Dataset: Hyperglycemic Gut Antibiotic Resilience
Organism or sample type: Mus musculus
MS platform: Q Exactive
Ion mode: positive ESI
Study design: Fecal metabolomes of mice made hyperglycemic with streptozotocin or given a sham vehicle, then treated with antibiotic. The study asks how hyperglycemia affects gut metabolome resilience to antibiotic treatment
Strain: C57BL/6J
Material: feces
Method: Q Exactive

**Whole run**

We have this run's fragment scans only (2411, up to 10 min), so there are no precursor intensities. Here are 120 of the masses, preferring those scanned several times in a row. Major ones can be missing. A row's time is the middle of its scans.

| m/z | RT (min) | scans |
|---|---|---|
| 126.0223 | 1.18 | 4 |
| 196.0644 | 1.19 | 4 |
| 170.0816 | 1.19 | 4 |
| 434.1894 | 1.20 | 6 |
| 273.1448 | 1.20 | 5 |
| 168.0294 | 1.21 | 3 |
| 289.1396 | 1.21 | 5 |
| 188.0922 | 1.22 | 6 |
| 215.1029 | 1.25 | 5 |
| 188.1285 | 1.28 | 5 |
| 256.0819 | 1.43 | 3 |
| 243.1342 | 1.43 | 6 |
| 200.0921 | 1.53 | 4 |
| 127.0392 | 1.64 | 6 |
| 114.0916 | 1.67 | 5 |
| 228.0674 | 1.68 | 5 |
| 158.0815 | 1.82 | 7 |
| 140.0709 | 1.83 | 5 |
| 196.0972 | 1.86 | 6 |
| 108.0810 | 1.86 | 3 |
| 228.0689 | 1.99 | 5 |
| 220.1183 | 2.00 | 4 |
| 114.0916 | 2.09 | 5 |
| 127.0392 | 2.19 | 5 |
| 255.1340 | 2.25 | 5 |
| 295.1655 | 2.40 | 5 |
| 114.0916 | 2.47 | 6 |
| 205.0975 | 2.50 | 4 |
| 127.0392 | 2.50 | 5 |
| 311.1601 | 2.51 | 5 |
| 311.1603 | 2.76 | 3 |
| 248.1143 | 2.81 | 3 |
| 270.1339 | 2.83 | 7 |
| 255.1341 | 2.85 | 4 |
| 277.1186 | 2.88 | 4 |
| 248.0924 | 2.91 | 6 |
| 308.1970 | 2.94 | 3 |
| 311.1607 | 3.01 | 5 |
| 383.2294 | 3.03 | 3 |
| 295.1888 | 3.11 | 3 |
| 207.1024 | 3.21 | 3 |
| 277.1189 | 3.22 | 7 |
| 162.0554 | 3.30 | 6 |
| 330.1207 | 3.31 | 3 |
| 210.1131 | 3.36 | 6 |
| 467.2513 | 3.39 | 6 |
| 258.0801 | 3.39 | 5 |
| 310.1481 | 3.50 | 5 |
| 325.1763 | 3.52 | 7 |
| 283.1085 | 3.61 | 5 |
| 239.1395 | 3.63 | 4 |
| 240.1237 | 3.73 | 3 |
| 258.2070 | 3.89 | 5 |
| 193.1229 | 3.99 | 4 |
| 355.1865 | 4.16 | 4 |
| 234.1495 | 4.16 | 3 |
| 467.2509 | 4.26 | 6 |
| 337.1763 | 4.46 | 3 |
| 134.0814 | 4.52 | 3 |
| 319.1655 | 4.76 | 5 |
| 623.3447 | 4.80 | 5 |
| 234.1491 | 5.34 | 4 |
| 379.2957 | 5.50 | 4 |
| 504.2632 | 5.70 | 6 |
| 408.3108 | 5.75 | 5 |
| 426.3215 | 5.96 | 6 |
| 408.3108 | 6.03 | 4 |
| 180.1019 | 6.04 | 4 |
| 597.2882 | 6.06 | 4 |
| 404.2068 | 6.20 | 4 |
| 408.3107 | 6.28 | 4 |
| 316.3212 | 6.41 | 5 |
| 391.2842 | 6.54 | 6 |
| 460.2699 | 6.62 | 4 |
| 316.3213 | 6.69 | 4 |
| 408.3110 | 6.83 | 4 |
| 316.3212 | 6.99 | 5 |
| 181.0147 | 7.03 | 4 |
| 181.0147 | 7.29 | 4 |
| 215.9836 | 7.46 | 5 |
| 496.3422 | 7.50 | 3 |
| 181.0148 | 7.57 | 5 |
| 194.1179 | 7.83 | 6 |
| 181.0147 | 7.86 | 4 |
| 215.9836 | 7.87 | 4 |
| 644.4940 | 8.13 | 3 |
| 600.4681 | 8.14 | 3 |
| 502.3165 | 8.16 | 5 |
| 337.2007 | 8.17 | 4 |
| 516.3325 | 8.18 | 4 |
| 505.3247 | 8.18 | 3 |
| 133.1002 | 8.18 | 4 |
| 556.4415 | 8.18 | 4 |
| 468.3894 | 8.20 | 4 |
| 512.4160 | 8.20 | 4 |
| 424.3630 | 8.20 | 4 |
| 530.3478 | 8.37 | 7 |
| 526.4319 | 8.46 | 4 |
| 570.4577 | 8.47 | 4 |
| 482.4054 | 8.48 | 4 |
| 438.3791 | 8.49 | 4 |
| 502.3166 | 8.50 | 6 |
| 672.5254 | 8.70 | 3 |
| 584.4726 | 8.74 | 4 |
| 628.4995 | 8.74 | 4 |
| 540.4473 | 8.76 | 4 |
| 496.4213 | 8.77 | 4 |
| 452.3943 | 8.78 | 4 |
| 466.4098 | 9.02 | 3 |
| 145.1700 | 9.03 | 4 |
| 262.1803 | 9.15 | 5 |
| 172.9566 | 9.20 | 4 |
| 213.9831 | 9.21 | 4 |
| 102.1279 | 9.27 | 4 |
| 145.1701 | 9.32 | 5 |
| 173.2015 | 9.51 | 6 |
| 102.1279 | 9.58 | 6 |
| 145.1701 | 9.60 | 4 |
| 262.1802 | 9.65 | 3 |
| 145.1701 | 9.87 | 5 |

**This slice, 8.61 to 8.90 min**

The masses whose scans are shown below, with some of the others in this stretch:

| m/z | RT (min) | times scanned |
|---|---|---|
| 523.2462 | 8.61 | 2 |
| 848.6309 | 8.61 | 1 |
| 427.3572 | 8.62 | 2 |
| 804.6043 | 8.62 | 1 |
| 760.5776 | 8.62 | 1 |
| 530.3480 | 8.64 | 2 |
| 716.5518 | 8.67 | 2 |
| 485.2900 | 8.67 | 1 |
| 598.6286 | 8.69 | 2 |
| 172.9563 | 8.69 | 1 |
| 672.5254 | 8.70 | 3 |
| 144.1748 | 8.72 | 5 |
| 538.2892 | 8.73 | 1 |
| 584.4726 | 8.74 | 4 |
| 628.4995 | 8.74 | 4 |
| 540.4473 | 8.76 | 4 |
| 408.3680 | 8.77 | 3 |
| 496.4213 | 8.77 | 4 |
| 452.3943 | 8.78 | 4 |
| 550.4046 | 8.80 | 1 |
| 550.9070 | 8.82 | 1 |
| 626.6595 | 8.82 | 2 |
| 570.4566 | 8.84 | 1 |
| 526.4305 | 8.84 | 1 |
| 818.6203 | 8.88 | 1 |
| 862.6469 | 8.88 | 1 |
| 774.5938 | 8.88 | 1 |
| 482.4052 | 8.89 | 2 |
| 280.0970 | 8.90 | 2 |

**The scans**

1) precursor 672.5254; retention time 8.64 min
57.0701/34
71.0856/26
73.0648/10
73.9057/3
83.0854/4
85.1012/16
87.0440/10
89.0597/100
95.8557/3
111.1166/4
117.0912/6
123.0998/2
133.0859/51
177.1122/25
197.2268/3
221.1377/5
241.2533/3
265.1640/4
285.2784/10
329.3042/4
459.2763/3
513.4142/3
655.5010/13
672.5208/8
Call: Tentatively CCCCCCCCCCCCCCOCCOCCOCCOCCOCCOCCOCCOCCOCCOCCO or a related isomer (C34H70O11, [M+NH4]+).
Peak formulas, by exact mass: m/z 57.0701 C4H9+ | m/z 71.0856 C5H11+ | m/z 73.0648 C4H9O+ | m/z 83.0854 C6H11+ | m/z 85.1012 C6H13+ | m/z 87.0440 C4H7O2+ | m/z 89.0597 C4H9O2+ | m/z 111.1166 C8H15+ | m/z 117.0912 C6H13O2+ | m/z 133.0859 C6H13O3+ | m/z 177.1122 C8H17O4+ | m/z 221.1377 C10H21O5+ | m/z 285.2784 C18H37O2+ | m/z 329.3042 C20H41O3+ | m/z 655.5010 C34H71O11+ loss of NH3 | m/z 672.5208 C34H74NO11+ precursor

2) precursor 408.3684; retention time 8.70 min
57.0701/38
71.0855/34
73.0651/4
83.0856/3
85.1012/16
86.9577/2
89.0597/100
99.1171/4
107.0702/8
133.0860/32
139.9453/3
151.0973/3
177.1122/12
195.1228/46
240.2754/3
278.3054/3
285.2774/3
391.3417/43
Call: Tentatively 2-[2-[2-(2-tetradecoxyethoxy)ethoxy]ethoxy]ethanol, CCCCCCCCCCCCCCOCCOCCOCCOCCO or a related isomer (C22H46O5, [M+NH4]+). Class: Organooxygen compounds.
Peak formulas, by exact mass: m/z 57.0701 C4H9+ | m/z 71.0855 C5H11+ | m/z 85.1012 C6H13+ | m/z 107.0702 C4H11O3+ | m/z 195.1228 C8H19O5+ | m/z 391.3417 C22H47O5+ loss of NH3

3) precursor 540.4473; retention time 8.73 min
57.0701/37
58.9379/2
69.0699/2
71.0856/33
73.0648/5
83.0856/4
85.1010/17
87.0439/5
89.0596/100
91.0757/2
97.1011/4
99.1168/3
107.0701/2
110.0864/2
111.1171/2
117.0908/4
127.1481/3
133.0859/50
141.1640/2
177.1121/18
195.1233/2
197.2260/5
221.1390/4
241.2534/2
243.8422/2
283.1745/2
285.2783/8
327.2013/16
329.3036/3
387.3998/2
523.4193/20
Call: Tentatively CCCCCCCCCCCCCCOCCOCCOCCOCCOCCOCCOCCO or a related isomer (C28H58O8, [M+NH4]+).
Peak formulas, by exact mass: m/z 57.0701 C4H9+ | m/z 71.0856 C5H11+ | m/z 73.0648 C4H9O+ | m/z 85.1010 C6H13+ | m/z 87.0439 C4H7O2+ | m/z 117.0908 C6H13O2+ | m/z 197.2260 C14H29+ | m/z 285.2783 C18H37O2+ | m/z 327.2013 C14H31O8+ | m/z 523.4193 C28H59O8+ loss of NH3

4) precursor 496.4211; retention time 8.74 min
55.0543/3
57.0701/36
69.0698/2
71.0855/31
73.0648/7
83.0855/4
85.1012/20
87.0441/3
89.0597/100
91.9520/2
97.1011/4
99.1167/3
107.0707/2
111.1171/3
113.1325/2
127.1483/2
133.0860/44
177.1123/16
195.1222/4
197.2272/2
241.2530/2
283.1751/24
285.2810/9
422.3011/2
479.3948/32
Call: Tentatively 3,6,9,12,15,18-Hexaoxadotriacontan-1-ol, CCCCCCCCCCCCCCOCCOCCOCCOCCOCCOCCO or a related isomer (C26H54O7, [M+NH4]+).
Peak formulas, by exact mass: m/z 57.0701 C4H9+ | m/z 71.0855 C5H11+ | m/z 73.0648 C4H9O+ | m/z 83.0855 C6H11+ | m/z 85.1012 C6H13+ | m/z 283.1751 C12H27O7+ | m/z 479.3948 C26H55O7+ loss of NH3

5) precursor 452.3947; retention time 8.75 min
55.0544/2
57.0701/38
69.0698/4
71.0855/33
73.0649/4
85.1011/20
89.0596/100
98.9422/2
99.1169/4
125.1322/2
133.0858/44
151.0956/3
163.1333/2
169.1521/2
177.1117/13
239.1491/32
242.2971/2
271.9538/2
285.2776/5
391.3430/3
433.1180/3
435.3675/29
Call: Tentatively CCCCCCCCCCCCCCOCCOCCOCCOCCOCCO or a related isomer (C24H50O6, [M+NH4]+). Class: Organooxygen compounds.
Peak formulas, by exact mass: m/z 57.0701 C4H9+ | m/z 71.0855 C5H11+ | m/z 73.0649 C4H9O+ | m/z 85.1011 C6H13+ | m/z 99.1169 C7H15+ | m/z 239.1491 C10H23O6+ | m/z 435.3675 C24H51O6+ loss of NH3

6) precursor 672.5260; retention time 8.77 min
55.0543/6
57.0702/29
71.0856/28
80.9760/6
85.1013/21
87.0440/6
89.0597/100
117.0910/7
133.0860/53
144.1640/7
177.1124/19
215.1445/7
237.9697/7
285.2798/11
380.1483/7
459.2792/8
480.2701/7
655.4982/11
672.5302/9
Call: Tentatively CCCCCCCCCCCCCCOCCOCCOCCOCCOCCOCCOCCOCCOCCOCCO or a related isomer (C34H70O11, [M+NH4]+). Class: Organooxygen compounds.
Peak formulas, by exact mass: m/z 55.0543 C4H7+ | m/z 57.0702 C4H9+ | m/z 71.0856 C5H11+ | m/z 85.1013 C6H13+ | m/z 87.0440 C4H7O2+ | m/z 89.0597 C4H9O2+ | m/z 117.0910 C6H13O2+ | m/z 133.0860 C6H13O3+ | m/z 177.1124 C8H17O4+ | m/z 285.2798 C18H37O2+ | m/z 459.2792 C20H43O11+ | m/z 655.4982 C34H71O11+ loss of NH3 | m/z 672.5302 C34H74NO11+ precursor

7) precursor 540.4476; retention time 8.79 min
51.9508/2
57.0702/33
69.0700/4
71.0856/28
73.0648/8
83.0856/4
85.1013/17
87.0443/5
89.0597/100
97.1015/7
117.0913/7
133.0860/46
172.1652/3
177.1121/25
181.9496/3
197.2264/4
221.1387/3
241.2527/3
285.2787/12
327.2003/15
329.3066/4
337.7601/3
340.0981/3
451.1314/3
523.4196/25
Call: Tentatively CCCCCCCCCCCCCCOCCOCCOCCOCCOCCOCCOCCO or a related isomer (C28H58O8, [M+NH4]+).
Peak formulas, by exact mass: m/z 57.0702 C4H9+ | m/z 71.0856 C5H11+ | m/z 73.0648 C4H9O+ | m/z 83.0856 C6H11+ | m/z 85.1013 C6H13+ | m/z 87.0443 C4H7O2+ | m/z 97.1015 C7H13+ | m/z 117.0913 C6H13O2+ | m/z 285.2787 C18H37O2+ | m/z 327.2003 C14H31O8+ | m/z 523.4196 C28H59O8+ loss of NH3

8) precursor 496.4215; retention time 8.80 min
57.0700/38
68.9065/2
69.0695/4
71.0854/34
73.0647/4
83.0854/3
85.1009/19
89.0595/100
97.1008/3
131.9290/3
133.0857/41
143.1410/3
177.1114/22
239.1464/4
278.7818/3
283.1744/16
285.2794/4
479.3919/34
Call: Tentatively 3,6,9,12,15,18-Hexaoxadotriacontan-1-ol, CCCCCCCCCCCCCCOCCOCCOCCOCCOCCOCCO or a related isomer (C26H54O7, [M+NH4]+).
Peak formulas, by exact mass: m/z 57.0700 C4H9+ | m/z 71.0854 C5H11+ | m/z 85.1009 C6H13+ | m/z 283.1744 C12H27O7+ | m/z 479.3919 C26H55O7+ loss of NH3

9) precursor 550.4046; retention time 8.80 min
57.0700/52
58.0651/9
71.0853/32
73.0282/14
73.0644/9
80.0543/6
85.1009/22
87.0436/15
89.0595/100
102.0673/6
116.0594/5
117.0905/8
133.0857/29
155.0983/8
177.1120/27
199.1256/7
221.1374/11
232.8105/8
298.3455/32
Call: By mass alone: 89.0595 C4H9O2+, 87.0436 C4H7O2+, 85.1009 C6H13+, 73.0282 C3H5O2+, 71.0853 C5H11+, 58.0651 C3H8N+, 57.0700 C4H9+. Possible markers: 89.0595 (polyethylene glycol unit).

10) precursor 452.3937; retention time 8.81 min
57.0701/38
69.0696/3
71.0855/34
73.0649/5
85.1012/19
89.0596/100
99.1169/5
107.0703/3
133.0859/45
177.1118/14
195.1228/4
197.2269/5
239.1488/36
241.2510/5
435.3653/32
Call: Tentatively CCCCCCCCCCCCCCOCCOCCOCCOCCOCCO or a related isomer (C24H50O6, [M+NH4]+). Class: Organooxygen compounds.
Peak formulas, by exact mass: m/z 57.0701 C4H9+ | m/z 71.0855 C5H11+ | m/z 73.0649 C4H9O+ | m/z 85.1012 C6H13+ | m/z 99.1169 C7H15+ | m/z 197.2269 C14H29+ | m/z 239.1488 C10H23O6+

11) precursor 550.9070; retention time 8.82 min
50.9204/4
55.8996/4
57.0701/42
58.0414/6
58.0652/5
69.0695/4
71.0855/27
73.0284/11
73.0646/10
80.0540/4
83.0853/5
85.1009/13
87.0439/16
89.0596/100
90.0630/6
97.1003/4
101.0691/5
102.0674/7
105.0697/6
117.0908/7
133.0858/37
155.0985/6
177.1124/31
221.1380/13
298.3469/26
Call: By mass alone: 105.0697 C8H9+, 89.0596 C4H9O2+, 87.0439 C4H7O2+, 85.1009 C6H13+, 83.0853 C6H11+, 73.0284 C3H5O2+, 71.0855 C5H11+, 57.0701 C4H9+. Possible markers: 89.0596 (polyethylene glycol unit).

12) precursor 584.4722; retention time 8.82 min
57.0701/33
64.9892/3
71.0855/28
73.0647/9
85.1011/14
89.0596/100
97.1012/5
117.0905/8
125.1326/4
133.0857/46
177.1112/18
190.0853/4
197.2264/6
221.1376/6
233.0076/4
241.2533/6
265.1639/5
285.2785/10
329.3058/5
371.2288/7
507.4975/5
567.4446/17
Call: Tentatively CCCCCCCCCCCCCCOCCOCCOCCOCCOCCOCCOCCOCCO or a related isomer (C30H62O9, [M+NH4]+). Class: Organooxygen compounds.
Peak formulas, by exact mass: m/z 57.0701 C4H9+ | m/z 71.0855 C5H11+ | m/z 73.0647 C4H9O+ | m/z 85.1011 C6H13+ | m/z 89.0596 C4H9O2+ | m/z 97.1012 C7H13+ | m/z 117.0905 C6H13O2+ | m/z 133.0857 C6H13O3+ | m/z 197.2264 C14H29+ | m/z 221.1376 C10H21O5+ | m/z 241.2533 C16H33O+ | m/z 265.1639 C12H25O6+ | m/z 285.2785 C18H37O2+ | m/z 371.2288 C16H35O9+ | m/z 567.4446 C30H63O9+ loss of NH3

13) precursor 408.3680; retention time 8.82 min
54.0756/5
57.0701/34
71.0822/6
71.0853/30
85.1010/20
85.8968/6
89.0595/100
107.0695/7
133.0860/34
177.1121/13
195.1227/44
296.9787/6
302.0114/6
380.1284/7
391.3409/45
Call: Tentatively 2-[2-[2-(2-tetradecoxyethoxy)ethoxy]ethoxy]ethanol, CCCCCCCCCCCCCCOCCOCCOCCOCCO or a related isomer (C22H46O5, [M+NH4]+).
Peak formulas, by exact mass: m/z 57.0701 C4H9+ | m/z 71.0853 C5H11+ | m/z 85.1010 C6H13+ | m/z 107.0695 C4H11O3+ | m/z 195.1227 C8H19O5+ | m/z 391.3409 C22H47O5+ loss of NH3

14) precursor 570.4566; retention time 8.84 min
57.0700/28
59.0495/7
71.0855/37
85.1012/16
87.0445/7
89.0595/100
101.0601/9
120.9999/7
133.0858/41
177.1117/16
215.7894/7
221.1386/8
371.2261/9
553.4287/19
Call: Tentatively CCCCCCCCCCCCCOCCOCCOCCOCCOCCOCCOCCOCCO or a related isomer (C29H60O9, [M+NH4]+).
Peak formulas, by exact mass: m/z 57.0700 C4H9+ | m/z 59.0495 C3H7O+ | m/z 71.0855 C5H11+ | m/z 85.1012 C6H13+ | m/z 87.0445 C4H7O2+ | m/z 89.0595 C4H9O2+ | m/z 101.0601 C5H9O2+ | m/z 133.0858 C6H13O3+ | m/z 177.1117 C8H17O4+ | m/z 221.1386 C10H21O5+ | m/z 371.2261 C16H35O9+ loss of C13H29N | m/z 553.4287 C29H61O9+ loss of NH3
Structure candidates for C29H60O9 [M+NH4]+, most likely first: 0.41 CCCCCCCCCCCCCOCCOCCOCCOCCOCCOCCOCCOCCO | 0.10 CC(C)CCCCCCCCCCOCCOCCOCCOCCOCCOCCOCCOCCO | 0.49 other

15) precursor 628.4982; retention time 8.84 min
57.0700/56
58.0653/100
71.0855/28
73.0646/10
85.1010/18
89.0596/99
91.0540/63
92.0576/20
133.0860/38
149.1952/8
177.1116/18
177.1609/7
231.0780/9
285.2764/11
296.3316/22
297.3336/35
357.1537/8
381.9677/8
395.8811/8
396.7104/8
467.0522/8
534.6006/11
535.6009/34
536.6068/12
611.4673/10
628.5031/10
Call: Ion formula probably C32H70NO10+.
Peak formulas, by exact mass: m/z 57.0700 C4H9+ | m/z 71.0855 C5H11+ | m/z 73.0646 C4H9O+ | m/z 85.1010 C6H13+ | m/z 89.0596 C4H9O2+ | m/z 91.0540 C7H7+ | m/z 133.0860 C6H13O3+ | m/z 177.1116 C8H17O4+ | m/z 296.3316 C20H42N+ | m/z 628.5031 C32H70NO10+ precursor

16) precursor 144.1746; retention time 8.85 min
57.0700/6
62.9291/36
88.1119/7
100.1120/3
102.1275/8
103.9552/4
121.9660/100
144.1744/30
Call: Ion formula probably C9H22N+. Much of the strong signal is not assigned to this ion.

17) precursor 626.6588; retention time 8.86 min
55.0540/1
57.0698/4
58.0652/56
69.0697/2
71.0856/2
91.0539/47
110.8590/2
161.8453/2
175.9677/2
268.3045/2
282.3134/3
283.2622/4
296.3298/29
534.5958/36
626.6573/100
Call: Tentatively benzyl-methyl-dioctadecylazanium, CCCCCCCCCCCCCCCCCC[N+](C)(CCCCCCCCCCCCCCCCCC)Cc1ccccc1 or a related isomer (C44H84N, [M]+).
Peak formulas, by exact mass: m/z 57.0698 C4H9+ | m/z 58.0652 C3H8N+ | m/z 91.0539 C7H7+ | m/z 296.3298 C20H42N+ | m/z 534.5958 C37H76N+ loss of C7H8 | m/z 626.6573 C44H84N+ precursor

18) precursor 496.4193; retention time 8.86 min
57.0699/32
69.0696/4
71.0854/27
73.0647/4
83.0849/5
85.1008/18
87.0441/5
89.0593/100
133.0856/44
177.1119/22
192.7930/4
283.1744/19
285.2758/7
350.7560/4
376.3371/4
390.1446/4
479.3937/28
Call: Tentatively 3,6,9,12,15,18-Hexaoxadotriacontan-1-ol, CCCCCCCCCCCCCCOCCOCCOCCOCCOCCOCCO or a related isomer (C26H54O7, [M+NH4]+).
Peak formulas, by exact mass: m/z 57.0699 C4H9+ | m/z 69.0696 C5H9+ | m/z 71.0854 C5H11+ | m/z 73.0647 C4H9O+ | m/z 83.0849 C6H11+ | m/z 85.1008 C6H13+ | m/z 87.0441 C4H7O2+ | m/z 283.1744 C12H27O7+ | m/z 479.3937 C26H55O7+ loss of NH3

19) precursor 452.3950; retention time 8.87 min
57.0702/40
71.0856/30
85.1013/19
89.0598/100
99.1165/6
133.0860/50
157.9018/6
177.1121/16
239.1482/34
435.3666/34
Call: Tentatively CCCCCCCCCCCCCCOCCOCCOCCOCCOCCO or a related isomer (C24H50O6, [M+NH4]+). Class: Organooxygen compounds.
Peak formulas, by exact mass: m/z 57.0702 C4H9+ | m/z 71.0856 C5H11+ | m/z 85.1013 C6H13+ | m/z 99.1165 C7H15+ | m/z 239.1482 C10H23O6+ | m/z 435.3666 C24H51O6+ loss of NH3

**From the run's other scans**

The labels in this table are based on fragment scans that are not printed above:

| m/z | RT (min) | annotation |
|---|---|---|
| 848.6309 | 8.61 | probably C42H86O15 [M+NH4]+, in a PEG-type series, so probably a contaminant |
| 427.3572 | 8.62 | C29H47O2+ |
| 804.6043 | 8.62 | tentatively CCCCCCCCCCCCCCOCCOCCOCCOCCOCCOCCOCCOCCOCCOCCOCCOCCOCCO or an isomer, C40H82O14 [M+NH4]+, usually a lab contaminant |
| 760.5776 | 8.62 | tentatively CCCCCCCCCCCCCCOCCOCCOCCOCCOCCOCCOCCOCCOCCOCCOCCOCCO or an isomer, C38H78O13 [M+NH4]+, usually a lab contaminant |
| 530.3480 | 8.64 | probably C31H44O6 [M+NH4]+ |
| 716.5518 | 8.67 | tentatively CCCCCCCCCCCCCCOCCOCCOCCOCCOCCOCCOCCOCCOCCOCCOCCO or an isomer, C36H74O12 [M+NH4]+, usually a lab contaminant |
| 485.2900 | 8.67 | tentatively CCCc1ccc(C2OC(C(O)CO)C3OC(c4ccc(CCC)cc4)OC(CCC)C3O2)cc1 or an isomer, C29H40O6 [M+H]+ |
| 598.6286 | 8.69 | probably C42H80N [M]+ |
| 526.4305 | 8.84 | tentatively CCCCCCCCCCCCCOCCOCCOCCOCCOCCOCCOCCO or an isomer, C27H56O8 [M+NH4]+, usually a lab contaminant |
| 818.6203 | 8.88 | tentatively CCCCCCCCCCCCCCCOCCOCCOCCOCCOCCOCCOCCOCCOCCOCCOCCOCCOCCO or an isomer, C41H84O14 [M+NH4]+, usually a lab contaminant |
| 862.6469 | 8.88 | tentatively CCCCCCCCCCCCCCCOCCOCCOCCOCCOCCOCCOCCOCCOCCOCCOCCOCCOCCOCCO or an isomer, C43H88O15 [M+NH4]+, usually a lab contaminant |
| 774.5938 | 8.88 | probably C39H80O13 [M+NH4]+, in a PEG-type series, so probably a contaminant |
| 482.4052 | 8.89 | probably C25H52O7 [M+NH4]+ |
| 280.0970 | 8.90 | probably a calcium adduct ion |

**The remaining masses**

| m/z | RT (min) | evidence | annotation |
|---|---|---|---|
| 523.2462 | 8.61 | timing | probably [M+K]+ of the molecule that gives 485.2900 (C29H40O6) |
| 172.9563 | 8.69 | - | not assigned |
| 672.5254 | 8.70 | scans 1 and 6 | tentatively CCCCCCCCCCCCCCOCCOCCOCCOCCOCCOCCOCCOCCOCCOCCO or an isomer, C34H70O11 [M+NH4]+, usually a lab contaminant |
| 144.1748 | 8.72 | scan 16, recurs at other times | tentatively C9H22N+ (the spectrum may be mixed) (perhaps background, or a peak's tail) |
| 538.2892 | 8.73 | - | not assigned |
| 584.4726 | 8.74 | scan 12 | tentatively CCCCCCCCCCCCCCOCCOCCOCCOCCOCCOCCOCCOCCO or an isomer, C30H62O9 [M+NH4]+, usually a lab contaminant |
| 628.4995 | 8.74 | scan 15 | tentatively C32H70NO10+, in a PEG-type series, so probably a contaminant |
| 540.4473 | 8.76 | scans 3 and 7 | tentatively CCCCCCCCCCCCCCOCCOCCOCCOCCOCCOCCOCCO or an isomer, C28H58O8 [M+NH4]+, usually a lab contaminant |
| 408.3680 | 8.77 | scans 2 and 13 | tentatively 2-[2-[2-(2-tetradecoxyethoxy)ethoxy]ethoxy]ethanol or an isomer, C22H46O5 [M+NH4]+, usually a lab contaminant |
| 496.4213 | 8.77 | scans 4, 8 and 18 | tentatively 3,6,9,12,15,18-Hexaoxadotriacontan-1-ol or an isomer, C26H54O7 [M+NH4]+, usually a lab contaminant |
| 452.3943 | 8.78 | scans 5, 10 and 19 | tentatively CCCCCCCCCCCCCCOCCOCCOCCOCCOCCO or an isomer, C24H50O6 [M+NH4]+, usually a lab contaminant |
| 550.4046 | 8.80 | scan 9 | not assigned |
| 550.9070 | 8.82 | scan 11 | not assigned |
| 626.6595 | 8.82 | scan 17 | tentatively benzyl-methyl-dioctadecylazanium or an isomer, C44H84N [M]+, usually a lab contaminant |
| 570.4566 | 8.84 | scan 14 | tentatively CCCCCCCCCCCCCOCCOCCOCCOCCOCCOCCOCCOCCO or an isomer, C29H60O9 [M+NH4]+, usually a lab contaminant |

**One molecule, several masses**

- At 8.67 min, 2 masses probably come from one molecule, tentatively CCCc1ccc(C2OC(C(O)CO)C3OC(c4ccc(CCC)cc4)OC(CCC)C3O2)cc1 or an isomer (C29H40O6): 485.2900 [M+H]+ and 523.2462 [M+K]+.